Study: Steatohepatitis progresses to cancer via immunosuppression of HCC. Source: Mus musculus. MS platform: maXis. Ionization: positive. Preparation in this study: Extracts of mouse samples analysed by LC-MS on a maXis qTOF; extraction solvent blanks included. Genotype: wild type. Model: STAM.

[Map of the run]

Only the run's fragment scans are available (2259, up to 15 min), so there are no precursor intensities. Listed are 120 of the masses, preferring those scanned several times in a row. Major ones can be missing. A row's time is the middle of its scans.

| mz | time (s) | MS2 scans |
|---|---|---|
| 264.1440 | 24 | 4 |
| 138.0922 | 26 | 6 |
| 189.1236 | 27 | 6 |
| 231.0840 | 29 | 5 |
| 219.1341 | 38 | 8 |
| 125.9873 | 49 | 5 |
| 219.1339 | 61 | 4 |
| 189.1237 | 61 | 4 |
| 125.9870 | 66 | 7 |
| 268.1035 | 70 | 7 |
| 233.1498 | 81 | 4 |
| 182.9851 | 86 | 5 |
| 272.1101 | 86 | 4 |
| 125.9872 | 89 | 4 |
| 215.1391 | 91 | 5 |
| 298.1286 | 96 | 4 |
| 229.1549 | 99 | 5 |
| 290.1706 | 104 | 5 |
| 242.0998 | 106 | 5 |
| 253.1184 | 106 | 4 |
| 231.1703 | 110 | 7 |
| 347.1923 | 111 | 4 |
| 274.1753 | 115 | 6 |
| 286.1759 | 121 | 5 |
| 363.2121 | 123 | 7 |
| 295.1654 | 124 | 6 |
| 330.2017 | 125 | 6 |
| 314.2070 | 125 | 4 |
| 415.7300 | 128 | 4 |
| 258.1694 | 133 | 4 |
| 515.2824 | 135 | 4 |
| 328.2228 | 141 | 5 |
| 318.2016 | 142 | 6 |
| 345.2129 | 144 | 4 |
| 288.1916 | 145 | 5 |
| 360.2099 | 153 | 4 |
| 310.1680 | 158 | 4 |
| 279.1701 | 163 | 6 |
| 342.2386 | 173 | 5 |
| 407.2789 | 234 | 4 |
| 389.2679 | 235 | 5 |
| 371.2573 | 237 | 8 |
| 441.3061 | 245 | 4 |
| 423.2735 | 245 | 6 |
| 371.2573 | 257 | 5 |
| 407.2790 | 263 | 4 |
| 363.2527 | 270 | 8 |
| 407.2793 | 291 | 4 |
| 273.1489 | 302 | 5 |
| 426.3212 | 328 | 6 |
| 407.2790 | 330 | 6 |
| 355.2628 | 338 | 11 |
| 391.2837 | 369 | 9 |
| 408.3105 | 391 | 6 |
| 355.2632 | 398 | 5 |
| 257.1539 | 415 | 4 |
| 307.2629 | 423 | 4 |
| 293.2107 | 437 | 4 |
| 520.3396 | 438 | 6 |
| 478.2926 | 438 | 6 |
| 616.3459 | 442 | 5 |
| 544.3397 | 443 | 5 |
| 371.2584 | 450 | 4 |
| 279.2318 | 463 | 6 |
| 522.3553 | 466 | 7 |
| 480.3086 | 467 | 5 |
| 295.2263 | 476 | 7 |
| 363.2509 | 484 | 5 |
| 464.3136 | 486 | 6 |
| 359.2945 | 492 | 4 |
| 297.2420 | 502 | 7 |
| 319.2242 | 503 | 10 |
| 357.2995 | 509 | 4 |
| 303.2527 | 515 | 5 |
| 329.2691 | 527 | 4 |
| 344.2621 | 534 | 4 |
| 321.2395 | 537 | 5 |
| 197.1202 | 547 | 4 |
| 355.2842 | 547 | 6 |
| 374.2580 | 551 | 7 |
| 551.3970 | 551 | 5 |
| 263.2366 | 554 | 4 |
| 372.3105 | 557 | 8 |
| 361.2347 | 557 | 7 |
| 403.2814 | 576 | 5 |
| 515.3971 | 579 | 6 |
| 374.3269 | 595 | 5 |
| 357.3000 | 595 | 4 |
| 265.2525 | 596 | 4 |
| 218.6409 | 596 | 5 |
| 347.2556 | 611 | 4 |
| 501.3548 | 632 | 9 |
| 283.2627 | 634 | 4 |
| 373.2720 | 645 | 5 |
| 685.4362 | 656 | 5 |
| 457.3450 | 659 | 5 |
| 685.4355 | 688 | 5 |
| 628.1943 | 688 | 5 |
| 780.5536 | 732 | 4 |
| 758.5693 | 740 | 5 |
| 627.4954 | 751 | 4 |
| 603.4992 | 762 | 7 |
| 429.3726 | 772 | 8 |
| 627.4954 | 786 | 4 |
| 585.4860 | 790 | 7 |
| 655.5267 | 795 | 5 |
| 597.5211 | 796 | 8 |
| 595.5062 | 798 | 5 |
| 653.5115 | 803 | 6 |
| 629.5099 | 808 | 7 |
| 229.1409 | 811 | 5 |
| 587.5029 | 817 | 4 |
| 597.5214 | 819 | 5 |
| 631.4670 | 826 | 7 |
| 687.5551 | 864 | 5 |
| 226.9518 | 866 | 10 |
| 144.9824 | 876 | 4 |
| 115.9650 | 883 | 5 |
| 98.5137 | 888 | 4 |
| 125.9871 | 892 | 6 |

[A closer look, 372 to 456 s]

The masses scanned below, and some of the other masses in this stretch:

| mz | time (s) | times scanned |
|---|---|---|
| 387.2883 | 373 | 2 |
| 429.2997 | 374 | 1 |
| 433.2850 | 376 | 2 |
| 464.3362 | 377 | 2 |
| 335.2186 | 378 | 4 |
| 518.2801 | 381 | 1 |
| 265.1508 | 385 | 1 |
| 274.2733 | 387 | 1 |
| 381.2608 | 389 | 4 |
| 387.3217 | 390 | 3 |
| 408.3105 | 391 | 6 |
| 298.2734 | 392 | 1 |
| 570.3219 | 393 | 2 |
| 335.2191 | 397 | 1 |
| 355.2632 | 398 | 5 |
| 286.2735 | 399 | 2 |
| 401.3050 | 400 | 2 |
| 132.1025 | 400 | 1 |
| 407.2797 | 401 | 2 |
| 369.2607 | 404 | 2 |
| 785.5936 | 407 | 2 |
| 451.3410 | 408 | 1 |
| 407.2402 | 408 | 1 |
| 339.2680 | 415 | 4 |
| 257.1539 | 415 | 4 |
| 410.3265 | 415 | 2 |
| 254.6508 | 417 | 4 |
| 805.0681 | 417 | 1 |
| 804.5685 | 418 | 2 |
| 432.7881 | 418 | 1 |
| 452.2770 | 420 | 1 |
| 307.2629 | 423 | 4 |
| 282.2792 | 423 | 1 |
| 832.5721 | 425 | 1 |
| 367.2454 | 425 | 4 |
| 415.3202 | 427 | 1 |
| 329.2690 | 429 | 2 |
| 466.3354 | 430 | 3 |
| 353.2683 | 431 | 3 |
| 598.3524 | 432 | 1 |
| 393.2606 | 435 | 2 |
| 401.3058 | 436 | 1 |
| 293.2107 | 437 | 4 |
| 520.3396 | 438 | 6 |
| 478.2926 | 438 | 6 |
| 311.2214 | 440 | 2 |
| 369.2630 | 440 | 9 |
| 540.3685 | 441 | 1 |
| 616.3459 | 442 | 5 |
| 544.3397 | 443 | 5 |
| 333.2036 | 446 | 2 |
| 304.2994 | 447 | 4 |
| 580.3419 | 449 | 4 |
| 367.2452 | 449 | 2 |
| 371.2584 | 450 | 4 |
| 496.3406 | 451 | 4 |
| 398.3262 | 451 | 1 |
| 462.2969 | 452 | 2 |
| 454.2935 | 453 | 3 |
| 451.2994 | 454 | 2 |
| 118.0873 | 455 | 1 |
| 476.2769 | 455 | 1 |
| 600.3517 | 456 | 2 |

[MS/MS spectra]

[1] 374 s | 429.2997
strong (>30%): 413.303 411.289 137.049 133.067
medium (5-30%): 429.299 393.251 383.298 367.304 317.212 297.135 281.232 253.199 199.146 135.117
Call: Ion formula C27H41O4+; adduct and structure open. Some main peaks are unassigned, so the spectrum may be mixed.

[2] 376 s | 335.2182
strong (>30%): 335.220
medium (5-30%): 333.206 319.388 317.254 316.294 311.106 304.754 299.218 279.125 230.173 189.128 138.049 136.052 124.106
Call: Best ion formula, uncertain: C18H32NaO4+. A better scan would help confirm this.

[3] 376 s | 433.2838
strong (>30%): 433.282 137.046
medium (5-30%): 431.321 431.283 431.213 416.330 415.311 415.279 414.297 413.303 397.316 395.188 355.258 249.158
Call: Low-mass fragments fit 137.046 C5H5N4O+. Formula: undetermined. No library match.

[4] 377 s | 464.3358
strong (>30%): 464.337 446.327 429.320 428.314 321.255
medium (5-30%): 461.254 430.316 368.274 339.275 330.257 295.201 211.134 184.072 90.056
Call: Ion formula C27H46NO5+; adduct and structure open.

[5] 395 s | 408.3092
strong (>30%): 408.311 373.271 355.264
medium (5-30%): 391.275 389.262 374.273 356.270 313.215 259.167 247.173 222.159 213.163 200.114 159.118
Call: Best ion formula, uncertain: C24H42NO4+.

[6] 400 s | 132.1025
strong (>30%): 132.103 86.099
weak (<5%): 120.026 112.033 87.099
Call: Ion formula C6H14NO2+; adduct and structure open. A better scan would help confirm this.

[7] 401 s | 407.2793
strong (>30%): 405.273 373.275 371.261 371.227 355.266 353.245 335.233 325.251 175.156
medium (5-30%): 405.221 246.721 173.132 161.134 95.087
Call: Ion C24H39O5+, likely [M+H]+ of C24H38O5; structure open.

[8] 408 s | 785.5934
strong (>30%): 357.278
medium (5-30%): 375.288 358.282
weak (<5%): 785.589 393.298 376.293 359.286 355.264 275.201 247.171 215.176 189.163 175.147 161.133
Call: Ion formula C48H81O8+; adduct and structure open. A better scan would help confirm this.

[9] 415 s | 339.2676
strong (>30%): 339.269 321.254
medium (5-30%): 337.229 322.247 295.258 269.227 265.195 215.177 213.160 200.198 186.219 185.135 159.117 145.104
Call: Best ion formula, uncertain: C24H35O+. A better scan would help confirm this.

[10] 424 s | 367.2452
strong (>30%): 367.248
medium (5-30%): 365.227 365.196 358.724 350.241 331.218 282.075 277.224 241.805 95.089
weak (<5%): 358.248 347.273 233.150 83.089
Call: Formula: undetermined. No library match.

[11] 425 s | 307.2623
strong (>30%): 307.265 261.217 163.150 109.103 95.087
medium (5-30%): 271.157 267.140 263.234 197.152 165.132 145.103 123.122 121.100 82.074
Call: Formula: undetermined. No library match.

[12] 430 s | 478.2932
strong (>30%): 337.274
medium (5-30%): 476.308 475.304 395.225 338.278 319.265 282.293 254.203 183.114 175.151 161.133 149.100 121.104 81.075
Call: Level 3: LPE 18:2 | C23H44NO7P | [M+H]+.
Fragment ions: 161.133: C12H17+; 319.265: C21H35O2+; 337.274: C21H37O3+

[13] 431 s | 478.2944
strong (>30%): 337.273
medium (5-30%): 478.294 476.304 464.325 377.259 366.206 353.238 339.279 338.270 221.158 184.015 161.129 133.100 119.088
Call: Lipid: LPE 18:2 (C23H44NO7P, [M+H]+).
Fragment ions: 338.270: C20H36NO3+; 366.206: C16H33NO6P+; 478.294: C23H45NO7P+ precursor

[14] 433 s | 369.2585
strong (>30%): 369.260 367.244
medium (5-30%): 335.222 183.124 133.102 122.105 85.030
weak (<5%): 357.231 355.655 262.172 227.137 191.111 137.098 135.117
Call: Low-mass fragments fit 135.117 C10H15+, 133.102 C10H13+. Formula: undetermined. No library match.

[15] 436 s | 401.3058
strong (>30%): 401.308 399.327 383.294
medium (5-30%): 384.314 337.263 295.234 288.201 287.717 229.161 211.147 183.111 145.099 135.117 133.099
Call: Best ion formula, uncertain: C26H41O3+. Some main peaks are unassigned, so the spectrum may be mixed.

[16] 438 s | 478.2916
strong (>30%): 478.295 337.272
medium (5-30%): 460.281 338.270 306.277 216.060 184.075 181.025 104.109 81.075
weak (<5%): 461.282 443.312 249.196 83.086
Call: Ion formula C23H45NO7P+; adduct and structure open.

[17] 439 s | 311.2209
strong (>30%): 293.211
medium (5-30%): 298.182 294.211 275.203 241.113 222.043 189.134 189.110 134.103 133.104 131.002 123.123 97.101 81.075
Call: Ion C18H31O4+, likely [M+H]+ of C18H30O4; structure open.
Fragment ions: 97.101: C7H13+; 275.203: C18H27O2+ loss of 2 H2O; 293.211: C18H29O3+ loss of H2O

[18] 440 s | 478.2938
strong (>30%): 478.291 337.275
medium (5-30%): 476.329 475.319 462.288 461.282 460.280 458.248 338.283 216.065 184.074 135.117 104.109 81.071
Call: Formula only (level 4): ion C23H45NO7P+; adduct uncertain.
Fragment ions: 81.071: C6H9+; 135.117: C10H15+; 184.074: C5H15NO4P+; 216.065: C12H10NO3+; 337.275: C21H37O3+; 338.283: C17H41NO3P+; 478.291: C23H45NO7P+ precursor

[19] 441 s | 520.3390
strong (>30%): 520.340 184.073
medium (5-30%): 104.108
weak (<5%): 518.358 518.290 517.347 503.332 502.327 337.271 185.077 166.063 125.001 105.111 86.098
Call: lysophosphatidylcholine; LPC 18:2; C26H50NO7P; [M+H]+.
Fragment ions: 104.108: C5H14NO+; 125.001: C2H6O4P+; 184.073: C5H15NO4P+; 520.340: C26H51NO7P+ precursor

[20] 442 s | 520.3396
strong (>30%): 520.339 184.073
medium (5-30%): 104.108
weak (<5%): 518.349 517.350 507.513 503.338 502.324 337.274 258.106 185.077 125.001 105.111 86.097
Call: LPC 18:2, C26H50NO7P, [M+H]+; lysophosphatidylcholine by its class-specific fragments.
Fragment ions: 125.001: C2H6O4P+; 184.073: C5H15NO4P+; 520.339: C26H51NO7P+ precursor

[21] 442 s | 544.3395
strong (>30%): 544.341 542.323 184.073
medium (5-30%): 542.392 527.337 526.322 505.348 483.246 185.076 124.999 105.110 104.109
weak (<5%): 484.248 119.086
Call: Fragments are those of a lysophosphatidylcholine. Mass fits LPC 20:4, C28H50NO7P, as [M+H]+.
Fragment ions: 119.086: C9H11+; 184.073: C5H15NO4P+; 544.341: C28H51NO7P+ precursor

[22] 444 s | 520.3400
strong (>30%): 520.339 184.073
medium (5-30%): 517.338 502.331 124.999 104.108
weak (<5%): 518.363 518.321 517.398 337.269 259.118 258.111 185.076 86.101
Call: LPC 18:2, C26H50NO7P, [M+H]+; lysophosphatidylcholine by its class-specific fragments. The chain is known only by its carbons and double bonds.
Fragment ions: 104.108: C5H14NO+; 502.331: C26H49NO6P+ loss of H2O; 520.339: C26H51NO7P+ precursor

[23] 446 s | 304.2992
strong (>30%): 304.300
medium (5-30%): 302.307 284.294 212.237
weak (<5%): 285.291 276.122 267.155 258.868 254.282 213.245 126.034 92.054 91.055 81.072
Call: Best ion formula, uncertain: C21H38N+.

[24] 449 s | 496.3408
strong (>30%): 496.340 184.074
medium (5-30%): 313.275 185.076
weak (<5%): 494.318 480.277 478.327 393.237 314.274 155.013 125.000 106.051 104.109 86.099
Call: Ion formula C24H51NO7P+; adduct and structure open. Class: Glycerophospholipids.
Fragment ions: 125.000: C2H6O4P+; 184.074: C5H15NO4P+; 313.275: C19H37O3+; 496.340: C24H51NO7P+ precursor

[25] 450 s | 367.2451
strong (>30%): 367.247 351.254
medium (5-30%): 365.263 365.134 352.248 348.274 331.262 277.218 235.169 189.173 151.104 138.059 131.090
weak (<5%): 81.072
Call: Best ion formula, uncertain: C19H36NaO5+.

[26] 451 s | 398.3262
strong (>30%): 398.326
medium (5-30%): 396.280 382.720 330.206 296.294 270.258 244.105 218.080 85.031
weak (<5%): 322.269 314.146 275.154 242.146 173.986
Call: Ion formula C23H44NO4+; adduct and structure open. A better scan would help confirm this.

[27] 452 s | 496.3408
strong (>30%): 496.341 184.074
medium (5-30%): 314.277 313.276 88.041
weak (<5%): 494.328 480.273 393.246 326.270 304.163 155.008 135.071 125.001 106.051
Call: Ion formula C24H51NO7P+; adduct and structure open. Class: Glycerophospholipids.
Fragment ions: 88.041: C3H6NO2+; 106.051: C3H8NO3+; 184.074: C5H15NO4P+; 313.276: C19H37O3+; 326.270: C19H36NO3+; 496.341: C24H51NO7P+ precursor

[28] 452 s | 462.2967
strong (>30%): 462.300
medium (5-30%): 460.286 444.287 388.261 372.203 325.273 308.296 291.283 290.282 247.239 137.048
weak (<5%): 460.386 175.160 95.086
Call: Best ion formula, uncertain: C23H45NO6P+. A better scan would help confirm this.

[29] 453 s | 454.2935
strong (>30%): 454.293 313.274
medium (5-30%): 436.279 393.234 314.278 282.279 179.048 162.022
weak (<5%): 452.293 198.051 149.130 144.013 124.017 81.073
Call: Lipid: LPE 16:0 (C21H44NO7P, [M+H]+).
Fragment ions: 179.048: C6H12O4P+; 313.274: C19H37O3+; 454.293: C21H45NO7P+ precursor

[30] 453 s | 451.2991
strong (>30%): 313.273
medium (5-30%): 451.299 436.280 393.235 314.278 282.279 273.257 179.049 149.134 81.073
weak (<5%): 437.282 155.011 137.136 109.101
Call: Best ion formula, uncertain: C25H43N2O3S+. A better scan would help confirm this.

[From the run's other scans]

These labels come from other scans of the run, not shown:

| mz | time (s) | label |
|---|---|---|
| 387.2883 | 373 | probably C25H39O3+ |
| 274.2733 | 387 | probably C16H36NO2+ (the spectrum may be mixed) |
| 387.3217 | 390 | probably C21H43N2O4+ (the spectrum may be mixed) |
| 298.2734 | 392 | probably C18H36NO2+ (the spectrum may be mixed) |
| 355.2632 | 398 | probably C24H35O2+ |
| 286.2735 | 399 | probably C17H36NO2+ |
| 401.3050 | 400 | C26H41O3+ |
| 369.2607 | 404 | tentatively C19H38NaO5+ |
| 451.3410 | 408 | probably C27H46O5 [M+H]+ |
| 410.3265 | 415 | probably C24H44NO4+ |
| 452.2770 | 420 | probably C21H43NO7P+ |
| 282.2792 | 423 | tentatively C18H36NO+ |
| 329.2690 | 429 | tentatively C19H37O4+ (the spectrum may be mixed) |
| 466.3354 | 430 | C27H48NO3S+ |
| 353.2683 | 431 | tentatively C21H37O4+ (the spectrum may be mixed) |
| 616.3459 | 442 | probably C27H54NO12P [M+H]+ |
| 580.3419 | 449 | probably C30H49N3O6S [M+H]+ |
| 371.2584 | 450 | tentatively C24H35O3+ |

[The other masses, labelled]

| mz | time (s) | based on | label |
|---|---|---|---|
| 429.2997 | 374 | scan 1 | probably C27H41O4+ (the spectrum may be mixed) |
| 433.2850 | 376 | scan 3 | unassigned |
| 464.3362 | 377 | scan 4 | probably C27H46NO5+ |
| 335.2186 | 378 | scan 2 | tentatively C18H32NaO4+ |
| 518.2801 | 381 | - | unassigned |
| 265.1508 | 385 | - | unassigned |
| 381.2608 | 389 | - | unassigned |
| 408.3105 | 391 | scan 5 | tentatively C24H42NO4+ |
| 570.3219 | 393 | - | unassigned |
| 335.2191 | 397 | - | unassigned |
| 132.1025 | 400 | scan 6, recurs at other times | probably C6H14NO2+ (perhaps background, or a peak's tail) |
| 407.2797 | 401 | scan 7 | probably C24H38O5 [M+H]+ |
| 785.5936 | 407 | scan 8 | probably C48H81O8+ |
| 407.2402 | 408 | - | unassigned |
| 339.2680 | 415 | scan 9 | tentatively C24H35O+ |
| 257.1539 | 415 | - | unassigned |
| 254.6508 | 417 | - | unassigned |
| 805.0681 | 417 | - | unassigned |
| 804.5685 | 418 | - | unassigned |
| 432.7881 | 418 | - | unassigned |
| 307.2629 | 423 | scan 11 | unassigned |
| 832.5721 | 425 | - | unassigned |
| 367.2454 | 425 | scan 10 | unassigned |
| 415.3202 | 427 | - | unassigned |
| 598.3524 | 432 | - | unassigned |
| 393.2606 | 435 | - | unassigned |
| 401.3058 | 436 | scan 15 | tentatively C26H41O3+ (the spectrum may be mixed) |
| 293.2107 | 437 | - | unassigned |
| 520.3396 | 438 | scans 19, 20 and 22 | LPC 18:2, C26H50NO7P [M+H]+ |
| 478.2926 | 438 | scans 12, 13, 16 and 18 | LPE 18:2, C23H44NO7P [M+H]+ |
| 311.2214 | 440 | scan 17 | probably C18H30O4 [M+H]+ |
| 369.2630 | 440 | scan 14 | unassigned |
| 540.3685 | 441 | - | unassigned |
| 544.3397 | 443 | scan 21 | LPC 20:4, C28H50NO7P [M+H]+ |
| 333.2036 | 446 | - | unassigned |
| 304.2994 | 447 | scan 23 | tentatively C21H38N+ |
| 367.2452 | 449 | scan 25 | tentatively C19H36NaO5+ |
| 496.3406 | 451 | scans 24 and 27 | C24H51NO7P+ |
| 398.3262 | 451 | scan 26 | probably C23H44NO4+ |
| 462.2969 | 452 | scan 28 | tentatively C23H45NO6P+ |
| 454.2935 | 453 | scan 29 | LPE 16:0, C21H44NO7P [M+H]+ |
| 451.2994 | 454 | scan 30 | tentatively C25H43N2O3S+ |
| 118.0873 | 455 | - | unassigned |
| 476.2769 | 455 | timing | probably [M+Na]+ of the molecule that gives 454.2935 (LPE 16:0) |
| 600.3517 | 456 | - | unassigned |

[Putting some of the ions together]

- At 453 s, 2 masses probably come from one molecule, LPE 16:0 (C21H44NO7P): 454.2935 [M+H]+ and 476.2769 [M+Na]+.